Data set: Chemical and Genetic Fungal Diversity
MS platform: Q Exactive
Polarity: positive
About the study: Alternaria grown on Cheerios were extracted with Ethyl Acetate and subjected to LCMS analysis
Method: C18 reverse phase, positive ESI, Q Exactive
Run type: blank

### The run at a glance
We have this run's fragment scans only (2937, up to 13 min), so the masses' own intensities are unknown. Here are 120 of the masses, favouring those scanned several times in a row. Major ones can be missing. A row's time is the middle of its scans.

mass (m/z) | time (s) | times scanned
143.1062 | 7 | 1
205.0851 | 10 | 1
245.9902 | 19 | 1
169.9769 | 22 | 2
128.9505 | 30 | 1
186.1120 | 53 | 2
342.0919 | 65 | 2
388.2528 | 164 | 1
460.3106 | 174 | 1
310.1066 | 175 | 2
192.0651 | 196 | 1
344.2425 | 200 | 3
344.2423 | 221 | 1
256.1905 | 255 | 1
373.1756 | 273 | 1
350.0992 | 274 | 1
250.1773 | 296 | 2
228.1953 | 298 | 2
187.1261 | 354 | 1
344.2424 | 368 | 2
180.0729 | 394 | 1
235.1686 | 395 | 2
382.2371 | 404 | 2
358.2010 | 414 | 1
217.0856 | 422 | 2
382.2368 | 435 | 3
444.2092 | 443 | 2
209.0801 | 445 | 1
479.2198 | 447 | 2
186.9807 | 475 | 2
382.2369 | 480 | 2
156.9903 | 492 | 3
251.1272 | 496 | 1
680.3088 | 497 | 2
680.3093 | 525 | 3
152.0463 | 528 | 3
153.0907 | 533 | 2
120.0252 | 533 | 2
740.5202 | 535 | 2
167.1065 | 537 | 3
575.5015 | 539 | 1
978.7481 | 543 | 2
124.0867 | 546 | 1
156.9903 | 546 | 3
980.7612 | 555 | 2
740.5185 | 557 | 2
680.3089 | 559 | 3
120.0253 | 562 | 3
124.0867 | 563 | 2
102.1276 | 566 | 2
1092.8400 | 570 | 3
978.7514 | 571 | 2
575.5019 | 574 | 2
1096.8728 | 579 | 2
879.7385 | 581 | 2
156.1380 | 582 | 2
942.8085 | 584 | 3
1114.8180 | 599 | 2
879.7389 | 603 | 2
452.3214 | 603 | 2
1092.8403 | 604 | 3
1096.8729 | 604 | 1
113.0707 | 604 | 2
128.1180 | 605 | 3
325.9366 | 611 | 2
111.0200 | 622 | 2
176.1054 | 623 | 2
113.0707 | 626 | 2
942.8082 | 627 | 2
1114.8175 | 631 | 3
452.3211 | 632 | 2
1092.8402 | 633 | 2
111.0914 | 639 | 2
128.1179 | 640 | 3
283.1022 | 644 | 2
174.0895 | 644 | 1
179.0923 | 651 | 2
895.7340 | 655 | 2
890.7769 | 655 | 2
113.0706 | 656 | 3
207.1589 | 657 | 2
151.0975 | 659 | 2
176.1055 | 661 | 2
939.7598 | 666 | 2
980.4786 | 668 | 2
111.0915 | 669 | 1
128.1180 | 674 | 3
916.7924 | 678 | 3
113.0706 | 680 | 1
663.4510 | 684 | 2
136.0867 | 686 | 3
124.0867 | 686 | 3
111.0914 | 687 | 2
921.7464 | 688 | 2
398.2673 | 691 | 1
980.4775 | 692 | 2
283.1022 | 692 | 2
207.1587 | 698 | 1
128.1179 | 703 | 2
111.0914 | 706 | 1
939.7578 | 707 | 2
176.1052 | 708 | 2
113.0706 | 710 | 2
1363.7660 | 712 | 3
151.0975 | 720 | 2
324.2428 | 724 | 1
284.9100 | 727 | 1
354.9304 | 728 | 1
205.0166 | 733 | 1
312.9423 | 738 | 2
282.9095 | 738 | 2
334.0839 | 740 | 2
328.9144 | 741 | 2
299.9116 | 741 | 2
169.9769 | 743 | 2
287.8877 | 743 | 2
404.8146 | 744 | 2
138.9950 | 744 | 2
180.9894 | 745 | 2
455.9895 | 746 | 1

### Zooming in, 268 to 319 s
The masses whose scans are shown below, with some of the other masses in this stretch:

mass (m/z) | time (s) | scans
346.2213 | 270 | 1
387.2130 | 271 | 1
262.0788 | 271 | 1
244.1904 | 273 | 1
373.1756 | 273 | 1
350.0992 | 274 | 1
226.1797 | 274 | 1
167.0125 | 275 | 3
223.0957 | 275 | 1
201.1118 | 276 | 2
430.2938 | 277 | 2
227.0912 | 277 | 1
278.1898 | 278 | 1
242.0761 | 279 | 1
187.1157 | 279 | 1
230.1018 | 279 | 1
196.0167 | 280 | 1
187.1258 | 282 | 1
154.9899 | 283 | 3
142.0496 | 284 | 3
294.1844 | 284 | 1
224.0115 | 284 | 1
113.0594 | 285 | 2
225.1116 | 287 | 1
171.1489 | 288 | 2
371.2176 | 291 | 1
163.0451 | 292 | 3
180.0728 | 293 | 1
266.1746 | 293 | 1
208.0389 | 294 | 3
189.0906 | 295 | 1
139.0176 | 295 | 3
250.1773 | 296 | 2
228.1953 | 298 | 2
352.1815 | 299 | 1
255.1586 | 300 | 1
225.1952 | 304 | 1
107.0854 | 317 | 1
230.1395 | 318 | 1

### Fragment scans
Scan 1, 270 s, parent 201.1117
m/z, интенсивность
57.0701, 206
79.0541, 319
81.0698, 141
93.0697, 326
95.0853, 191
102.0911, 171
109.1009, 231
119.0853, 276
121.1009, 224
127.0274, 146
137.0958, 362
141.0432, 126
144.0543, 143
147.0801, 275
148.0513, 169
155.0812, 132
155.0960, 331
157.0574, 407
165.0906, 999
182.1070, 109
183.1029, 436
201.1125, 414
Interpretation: Ion C10H17O4+, likely [M+H]+ of C10H16O4; structure open.
Fragment ions: 57.0701 = C4H9+ (C6H8O4 lost) | 79.0541 = C6H7+ (C4H10O4 lost) | 81.0698 = C6H9+ (C4H8O4 lost) | 93.0697 = C7H9+ (C3H8O4 lost) | 95.0853 = C7H11+ (C3H6O4 lost) | 109.1009 = C8H13+ (C2H4O4 lost) | 119.0853 = C9H11+ | 121.1009 = C9H13+ (CH4O4 lost) | 137.0958 = C9H13O+ (CH2O2 + H2O lost) | 147.0801 = C10H11O+ (3 H2O lost) | 165.0906 = C10H13O2+ (2 H2O lost) | 201.1125 = precursor

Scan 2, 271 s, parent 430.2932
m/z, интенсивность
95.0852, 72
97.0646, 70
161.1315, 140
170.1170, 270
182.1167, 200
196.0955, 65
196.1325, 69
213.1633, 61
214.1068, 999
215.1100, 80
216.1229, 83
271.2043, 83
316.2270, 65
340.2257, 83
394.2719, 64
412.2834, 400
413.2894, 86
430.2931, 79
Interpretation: [M+H]+ of C26H39NO4; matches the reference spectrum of Oc1c(C(=O)C2C3C(C)CC(C)CC3C=CC2C2(C)OC2C)c(O)n(C)c1C(C)CC.
Fragment ions: 95.0852 = C7H11+ | 97.0646 = C6H9O+ | 161.1315 = C12H17+ | 170.1170 = C9H16NO2+ from *c1c(O)c(C(C)CC)n(C)c1O | 182.1167 = C10H16NO2+ | 196.0955 = C10H14NO3+ from *C(=O)c1c(O)c(C(C)CC)n(C)c1O | 196.1325 = C11H18NO2+ | 213.1633 = C16H21+ | 214.1068 = C10H16NO4+ | 316.2270 = C20H30NO2+ (C6H10O2 lost) | 340.2257 = C22H30NO2+ (C4H10O2 lost) | 394.2719 = C26H36NO2+ (2 H2O lost) | 412.2834 = C26H38NO3+ (H2O lost) | 430.2931 = precursor

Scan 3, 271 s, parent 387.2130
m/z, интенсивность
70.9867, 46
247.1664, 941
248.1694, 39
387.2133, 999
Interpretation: Ion formula probably C21H32NaO5+.
Fragment ions: 247.1664 = C14H24NaO2+ (C7H8O3 lost) | 387.2133 = precursor

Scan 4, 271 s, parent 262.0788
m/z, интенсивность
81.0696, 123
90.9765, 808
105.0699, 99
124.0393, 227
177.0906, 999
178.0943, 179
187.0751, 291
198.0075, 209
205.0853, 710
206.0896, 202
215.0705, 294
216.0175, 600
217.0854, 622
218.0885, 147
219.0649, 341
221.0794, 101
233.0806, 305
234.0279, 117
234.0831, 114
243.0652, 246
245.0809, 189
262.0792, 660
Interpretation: Ion formula probably C14H13O5+. The selected precursor is its M+1 isotope peak.

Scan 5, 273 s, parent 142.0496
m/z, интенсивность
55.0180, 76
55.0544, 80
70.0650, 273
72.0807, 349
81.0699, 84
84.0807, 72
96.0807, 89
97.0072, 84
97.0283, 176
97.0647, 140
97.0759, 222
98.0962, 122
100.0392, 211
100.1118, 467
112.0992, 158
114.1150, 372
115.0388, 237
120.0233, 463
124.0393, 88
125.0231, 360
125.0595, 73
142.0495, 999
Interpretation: Ion formula C6H8NO3+; adduct and structure open. A better scan would help confirm this.

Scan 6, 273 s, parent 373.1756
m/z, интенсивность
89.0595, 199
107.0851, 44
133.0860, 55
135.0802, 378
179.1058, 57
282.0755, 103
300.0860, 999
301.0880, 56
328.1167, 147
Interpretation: Losses from the precursor: C2H7N to 328.1167. Small ions: 135.0802 C9H11O+, 133.0860 C6H13O3+, 89.0595 C4H9O2+. Possible markers: 89.0595 (polyethylene glycol unit). Candidate ion formulas, none certain: C20H25N2O5+ 0.32. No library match.

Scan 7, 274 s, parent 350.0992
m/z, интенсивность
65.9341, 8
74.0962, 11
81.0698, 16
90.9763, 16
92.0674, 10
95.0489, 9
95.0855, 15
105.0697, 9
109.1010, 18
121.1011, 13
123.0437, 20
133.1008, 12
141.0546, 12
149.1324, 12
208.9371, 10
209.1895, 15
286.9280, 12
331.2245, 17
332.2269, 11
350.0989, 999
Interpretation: Ion formula probably C18H17NNaO5+.
Ranked candidates for C18H17NO5 [M+Na]+: COc1ccc2c(c1)c(=O)oc1cc(OCC(=O)N(C)C)ccc12, p=10% | COc1ccc(OC)c(C(=O)c2oc3ccc(OC)cc3c2N)c1, p=3% | not listed, p=87%
Fragment ions: 81.0698 = C6H9+ | 95.0489 = C6H7O+ | 95.0855 = C7H11+ | 105.0697 = C8H9+ | 109.1010 = C8H13+ | 121.1011 = C9H13+ | 123.0437 = C7H7O2+ | 133.1008 = C10H13+ | 141.0546 = C7H9O3+ | 350.0989 = precursor

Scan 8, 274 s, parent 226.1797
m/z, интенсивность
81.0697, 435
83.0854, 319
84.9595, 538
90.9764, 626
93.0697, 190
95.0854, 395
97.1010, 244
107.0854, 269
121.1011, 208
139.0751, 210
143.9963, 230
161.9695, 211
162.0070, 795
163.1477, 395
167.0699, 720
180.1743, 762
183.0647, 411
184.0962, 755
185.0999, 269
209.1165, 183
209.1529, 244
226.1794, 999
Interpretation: Ion formula probably C13H24NO2+.

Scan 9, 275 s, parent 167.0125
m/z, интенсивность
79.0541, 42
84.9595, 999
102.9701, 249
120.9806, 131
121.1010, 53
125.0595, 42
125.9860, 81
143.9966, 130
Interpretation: Likely inorganic or metal-containing ion.

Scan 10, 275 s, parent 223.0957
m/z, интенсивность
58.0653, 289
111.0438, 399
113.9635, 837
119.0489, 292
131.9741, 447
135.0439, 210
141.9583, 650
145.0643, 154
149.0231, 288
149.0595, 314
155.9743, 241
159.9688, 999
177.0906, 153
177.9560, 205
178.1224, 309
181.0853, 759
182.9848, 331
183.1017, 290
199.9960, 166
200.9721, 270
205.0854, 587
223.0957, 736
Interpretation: Ion C12H15O4+, likely [M+H]+ of C12H14O4; structure open.

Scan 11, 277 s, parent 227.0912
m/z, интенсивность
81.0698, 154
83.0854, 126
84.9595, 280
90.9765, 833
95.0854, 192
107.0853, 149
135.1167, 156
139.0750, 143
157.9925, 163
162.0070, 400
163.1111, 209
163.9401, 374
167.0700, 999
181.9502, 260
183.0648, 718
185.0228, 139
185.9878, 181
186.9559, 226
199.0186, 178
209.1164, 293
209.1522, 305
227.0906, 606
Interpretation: Ion formula C11H15O5+; adduct and structure open. A better scan would help confirm this.

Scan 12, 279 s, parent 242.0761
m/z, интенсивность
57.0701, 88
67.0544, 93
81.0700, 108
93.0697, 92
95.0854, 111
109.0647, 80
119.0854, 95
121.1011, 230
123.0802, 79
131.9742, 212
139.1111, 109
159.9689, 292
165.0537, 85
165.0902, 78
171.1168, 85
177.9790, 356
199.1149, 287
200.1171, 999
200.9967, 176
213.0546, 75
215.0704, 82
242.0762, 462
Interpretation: Small ions: 57.0701 C4H9+. Formula: undetermined. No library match.

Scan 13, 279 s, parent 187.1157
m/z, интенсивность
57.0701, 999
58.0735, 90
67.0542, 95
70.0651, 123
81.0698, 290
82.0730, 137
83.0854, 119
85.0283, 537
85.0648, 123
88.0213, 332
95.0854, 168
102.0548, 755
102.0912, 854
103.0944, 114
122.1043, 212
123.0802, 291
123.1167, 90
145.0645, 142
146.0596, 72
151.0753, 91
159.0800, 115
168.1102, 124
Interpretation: Ion C9H16NO3+, likely [M+H]+ of C9H15NO3; structure open. The selected precursor is its M+1 isotope peak.

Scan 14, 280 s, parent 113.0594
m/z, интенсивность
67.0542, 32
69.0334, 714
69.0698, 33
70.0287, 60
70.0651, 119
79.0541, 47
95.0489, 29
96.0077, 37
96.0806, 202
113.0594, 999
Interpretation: Small ions: 79.0541 C6H7+, 70.0287 C3H4NO+, 69.0334 C4H5O+. Formula: undetermined. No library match.

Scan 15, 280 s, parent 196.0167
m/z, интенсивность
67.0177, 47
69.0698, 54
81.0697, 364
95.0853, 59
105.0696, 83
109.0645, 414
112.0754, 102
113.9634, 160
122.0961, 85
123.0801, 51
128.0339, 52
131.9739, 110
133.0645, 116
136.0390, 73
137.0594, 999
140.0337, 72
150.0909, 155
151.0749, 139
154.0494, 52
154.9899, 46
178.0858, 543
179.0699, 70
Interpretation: Formula: undetermined. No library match.

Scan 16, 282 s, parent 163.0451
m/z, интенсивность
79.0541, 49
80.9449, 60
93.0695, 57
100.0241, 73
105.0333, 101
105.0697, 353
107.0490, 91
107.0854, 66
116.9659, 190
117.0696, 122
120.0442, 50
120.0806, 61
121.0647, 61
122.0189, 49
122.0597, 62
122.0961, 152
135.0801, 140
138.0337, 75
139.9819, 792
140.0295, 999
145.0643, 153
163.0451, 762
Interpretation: Small ions: 117.0696 C9H9+. Formula: undetermined. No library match.

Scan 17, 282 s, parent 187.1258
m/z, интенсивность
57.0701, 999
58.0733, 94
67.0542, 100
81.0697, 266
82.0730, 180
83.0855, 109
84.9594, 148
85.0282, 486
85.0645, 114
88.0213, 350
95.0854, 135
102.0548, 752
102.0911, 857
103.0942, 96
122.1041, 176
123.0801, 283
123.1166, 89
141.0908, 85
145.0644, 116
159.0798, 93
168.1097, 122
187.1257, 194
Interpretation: Ion formula probably C9H19N2S+. The call may need more than this one scan. Much of the strong signal is not assigned to this ion.

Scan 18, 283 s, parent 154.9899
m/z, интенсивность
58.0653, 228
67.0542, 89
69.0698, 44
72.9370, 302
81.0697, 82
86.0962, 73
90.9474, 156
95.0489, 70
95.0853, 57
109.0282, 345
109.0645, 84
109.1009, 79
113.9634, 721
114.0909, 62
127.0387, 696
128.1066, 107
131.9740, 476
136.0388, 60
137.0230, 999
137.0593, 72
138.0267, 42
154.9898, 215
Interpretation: Reads as iron adduct ion (FeC4H7N2O+).

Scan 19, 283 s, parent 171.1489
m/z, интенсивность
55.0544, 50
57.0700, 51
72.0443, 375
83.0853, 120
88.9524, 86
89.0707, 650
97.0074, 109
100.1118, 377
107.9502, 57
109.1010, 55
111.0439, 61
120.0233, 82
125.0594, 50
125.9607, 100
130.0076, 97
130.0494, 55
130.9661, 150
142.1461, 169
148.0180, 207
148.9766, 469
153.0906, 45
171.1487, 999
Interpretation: Ion C9H19N2O+, likely [M+H]+ of C9H18N2O; structure open.
Fragment ions: 55.0544 = C4H7+ (C5H12N2O lost) | 57.0700 = C4H9+ (C5H10N2O lost) | 72.0443 = C3H6NO+ (C6H13N lost) | 83.0853 = C6H11+ (C3H8N2O lost) | 89.0707 = C3H9N2O+ (C6H10 lost) | 100.1118 = C6H14N+ (C3H5NO lost) | 109.1010 = C8H13+ (CH6N2O lost) | 171.1487 = precursor

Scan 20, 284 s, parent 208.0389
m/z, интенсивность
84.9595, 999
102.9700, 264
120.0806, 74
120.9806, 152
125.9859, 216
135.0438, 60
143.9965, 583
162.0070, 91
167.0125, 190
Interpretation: Reads as calcium adduct ion (CaC7H10N3O2+).

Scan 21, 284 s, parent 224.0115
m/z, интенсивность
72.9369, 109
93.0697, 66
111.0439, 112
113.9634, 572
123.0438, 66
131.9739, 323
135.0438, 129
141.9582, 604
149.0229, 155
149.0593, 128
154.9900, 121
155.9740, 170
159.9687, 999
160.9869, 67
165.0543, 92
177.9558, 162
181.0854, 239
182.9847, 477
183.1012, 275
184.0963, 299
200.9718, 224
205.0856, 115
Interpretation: Reads as iron adduct ion (FeC7H10N3O2+).

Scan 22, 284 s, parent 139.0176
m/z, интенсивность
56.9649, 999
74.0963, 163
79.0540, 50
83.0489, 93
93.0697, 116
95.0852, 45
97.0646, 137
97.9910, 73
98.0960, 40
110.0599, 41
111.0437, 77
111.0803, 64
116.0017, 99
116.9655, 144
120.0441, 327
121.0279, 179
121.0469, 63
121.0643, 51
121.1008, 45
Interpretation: Reads as calcium adduct ion (CaC4H7N2O+). A better scan would help confirm this.

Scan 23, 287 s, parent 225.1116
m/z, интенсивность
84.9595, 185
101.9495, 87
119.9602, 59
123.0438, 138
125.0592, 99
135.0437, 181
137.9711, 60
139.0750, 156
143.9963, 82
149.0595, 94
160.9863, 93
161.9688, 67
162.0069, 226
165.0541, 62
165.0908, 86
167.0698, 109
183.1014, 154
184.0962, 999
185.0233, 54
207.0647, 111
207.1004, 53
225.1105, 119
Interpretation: Ion C12H17O4+, likely [M+H]+ of C12H16O4; structure open. Much of the strong signal is not assigned to this ion.

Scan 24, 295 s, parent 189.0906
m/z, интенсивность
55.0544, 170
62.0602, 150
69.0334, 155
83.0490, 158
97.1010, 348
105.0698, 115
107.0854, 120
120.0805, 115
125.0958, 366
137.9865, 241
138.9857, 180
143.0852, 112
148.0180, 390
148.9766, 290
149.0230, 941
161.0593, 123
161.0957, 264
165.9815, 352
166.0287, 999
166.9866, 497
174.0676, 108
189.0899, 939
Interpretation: Losses from the precursor: CO to 161.0957, C2H4 to 161.0593, CH2O2 to 143.0852. Small ions: 143.0852 C11H11+, 125.0958 C8H13O+, 120.0805 C8H10N+, 107.0854 C8H11+, 105.0698 C8H9+, 83.0490 C5H7O+, 69.0334 C4H5O+, 55.0544 C4H7+. Formula: undetermined. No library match.

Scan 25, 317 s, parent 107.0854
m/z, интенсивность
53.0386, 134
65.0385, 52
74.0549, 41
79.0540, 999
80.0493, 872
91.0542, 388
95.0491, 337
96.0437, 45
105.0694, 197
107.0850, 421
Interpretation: Ion formula probably C8H11+.
Fragment ions: 53.0386 = C4H5+ (C4H6 lost) | 65.0385 = C5H5+ (C3H6 lost) | 79.0540 = C6H7+ (C2H4 lost) | 91.0542 = C7H7+ (CH4 lost) | 107.0850 = precursor

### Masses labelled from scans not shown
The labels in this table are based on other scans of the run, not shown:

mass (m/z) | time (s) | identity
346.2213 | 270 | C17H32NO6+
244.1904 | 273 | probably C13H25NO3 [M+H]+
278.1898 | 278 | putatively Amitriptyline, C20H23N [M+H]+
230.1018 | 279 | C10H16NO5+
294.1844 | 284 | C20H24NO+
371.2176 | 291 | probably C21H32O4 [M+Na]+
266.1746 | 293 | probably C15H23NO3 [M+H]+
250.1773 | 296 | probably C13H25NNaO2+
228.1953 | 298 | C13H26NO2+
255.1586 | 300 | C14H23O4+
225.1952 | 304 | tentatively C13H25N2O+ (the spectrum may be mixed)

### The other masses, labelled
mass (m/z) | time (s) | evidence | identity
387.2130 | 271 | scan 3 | tentatively C21H32NaO5+
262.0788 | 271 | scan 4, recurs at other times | perhaps an isotope peak of C14H13O5+ (perhaps background, or a peak's tail)
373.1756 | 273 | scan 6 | unassigned
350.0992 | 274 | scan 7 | tentatively C18H17NNaO5+
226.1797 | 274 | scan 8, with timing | probably [M+H-H2O]+ of the molecule that gives 244.1904 (C13H25NO3)
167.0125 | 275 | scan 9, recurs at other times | probably an inorganic or metal-containing ion (perhaps background, or a peak's tail)
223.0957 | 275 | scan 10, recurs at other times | probably C12H14O4 [M+H]+ (perhaps background, or a peak's tail)
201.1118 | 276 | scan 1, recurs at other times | probably C10H16O4 [M+H]+ (perhaps background, or a peak's tail)
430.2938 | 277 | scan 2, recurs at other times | putatively CCC(C)c1c(O)c(C(=O)C2C3C(C)CC(C)CC3C=CC2C2(C)OC2C)c(O)n1C, C26H39NO4 [M+H]+ (perhaps background, or a peak's tail)
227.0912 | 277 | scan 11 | probably C11H15O5+
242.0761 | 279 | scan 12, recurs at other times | unassigned (perhaps background, or a peak's tail)
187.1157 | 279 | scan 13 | perhaps an isotope peak of C9H16NO3+
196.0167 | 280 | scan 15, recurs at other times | unassigned (perhaps background, or a peak's tail)
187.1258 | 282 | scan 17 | tentatively C9H19N2S+ (the spectrum may be mixed)
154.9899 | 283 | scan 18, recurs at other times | probably an iron adduct ion (perhaps background, or a peak's tail)
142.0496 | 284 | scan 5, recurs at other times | probably C6H8NO3+ (perhaps background, or a peak's tail)
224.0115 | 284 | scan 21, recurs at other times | probably an iron adduct ion (perhaps background, or a peak's tail)
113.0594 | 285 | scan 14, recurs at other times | unassigned (perhaps background, or a peak's tail)
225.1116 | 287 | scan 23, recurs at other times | probably C12H16O4 [M+H]+ (the spectrum may be mixed) (perhaps background, or a peak's tail)
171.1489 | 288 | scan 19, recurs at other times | probably C9H18N2O [M+H]+ (perhaps background, or a peak's tail)
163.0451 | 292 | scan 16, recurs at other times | unassigned (perhaps background, or a peak's tail)
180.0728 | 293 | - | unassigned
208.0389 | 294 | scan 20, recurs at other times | probably a calcium adduct ion (perhaps background, or a peak's tail)
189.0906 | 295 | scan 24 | unassigned
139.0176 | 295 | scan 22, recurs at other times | probably a calcium adduct ion (perhaps background, or a peak's tail)
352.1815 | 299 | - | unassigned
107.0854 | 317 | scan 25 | tentatively C8H11+
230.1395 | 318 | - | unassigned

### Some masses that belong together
- At 273 s, 2 masses probably come from one molecule, C13H25NO3: 244.1904 [M+H]+ and 226.1797 [M+H-H2O]+.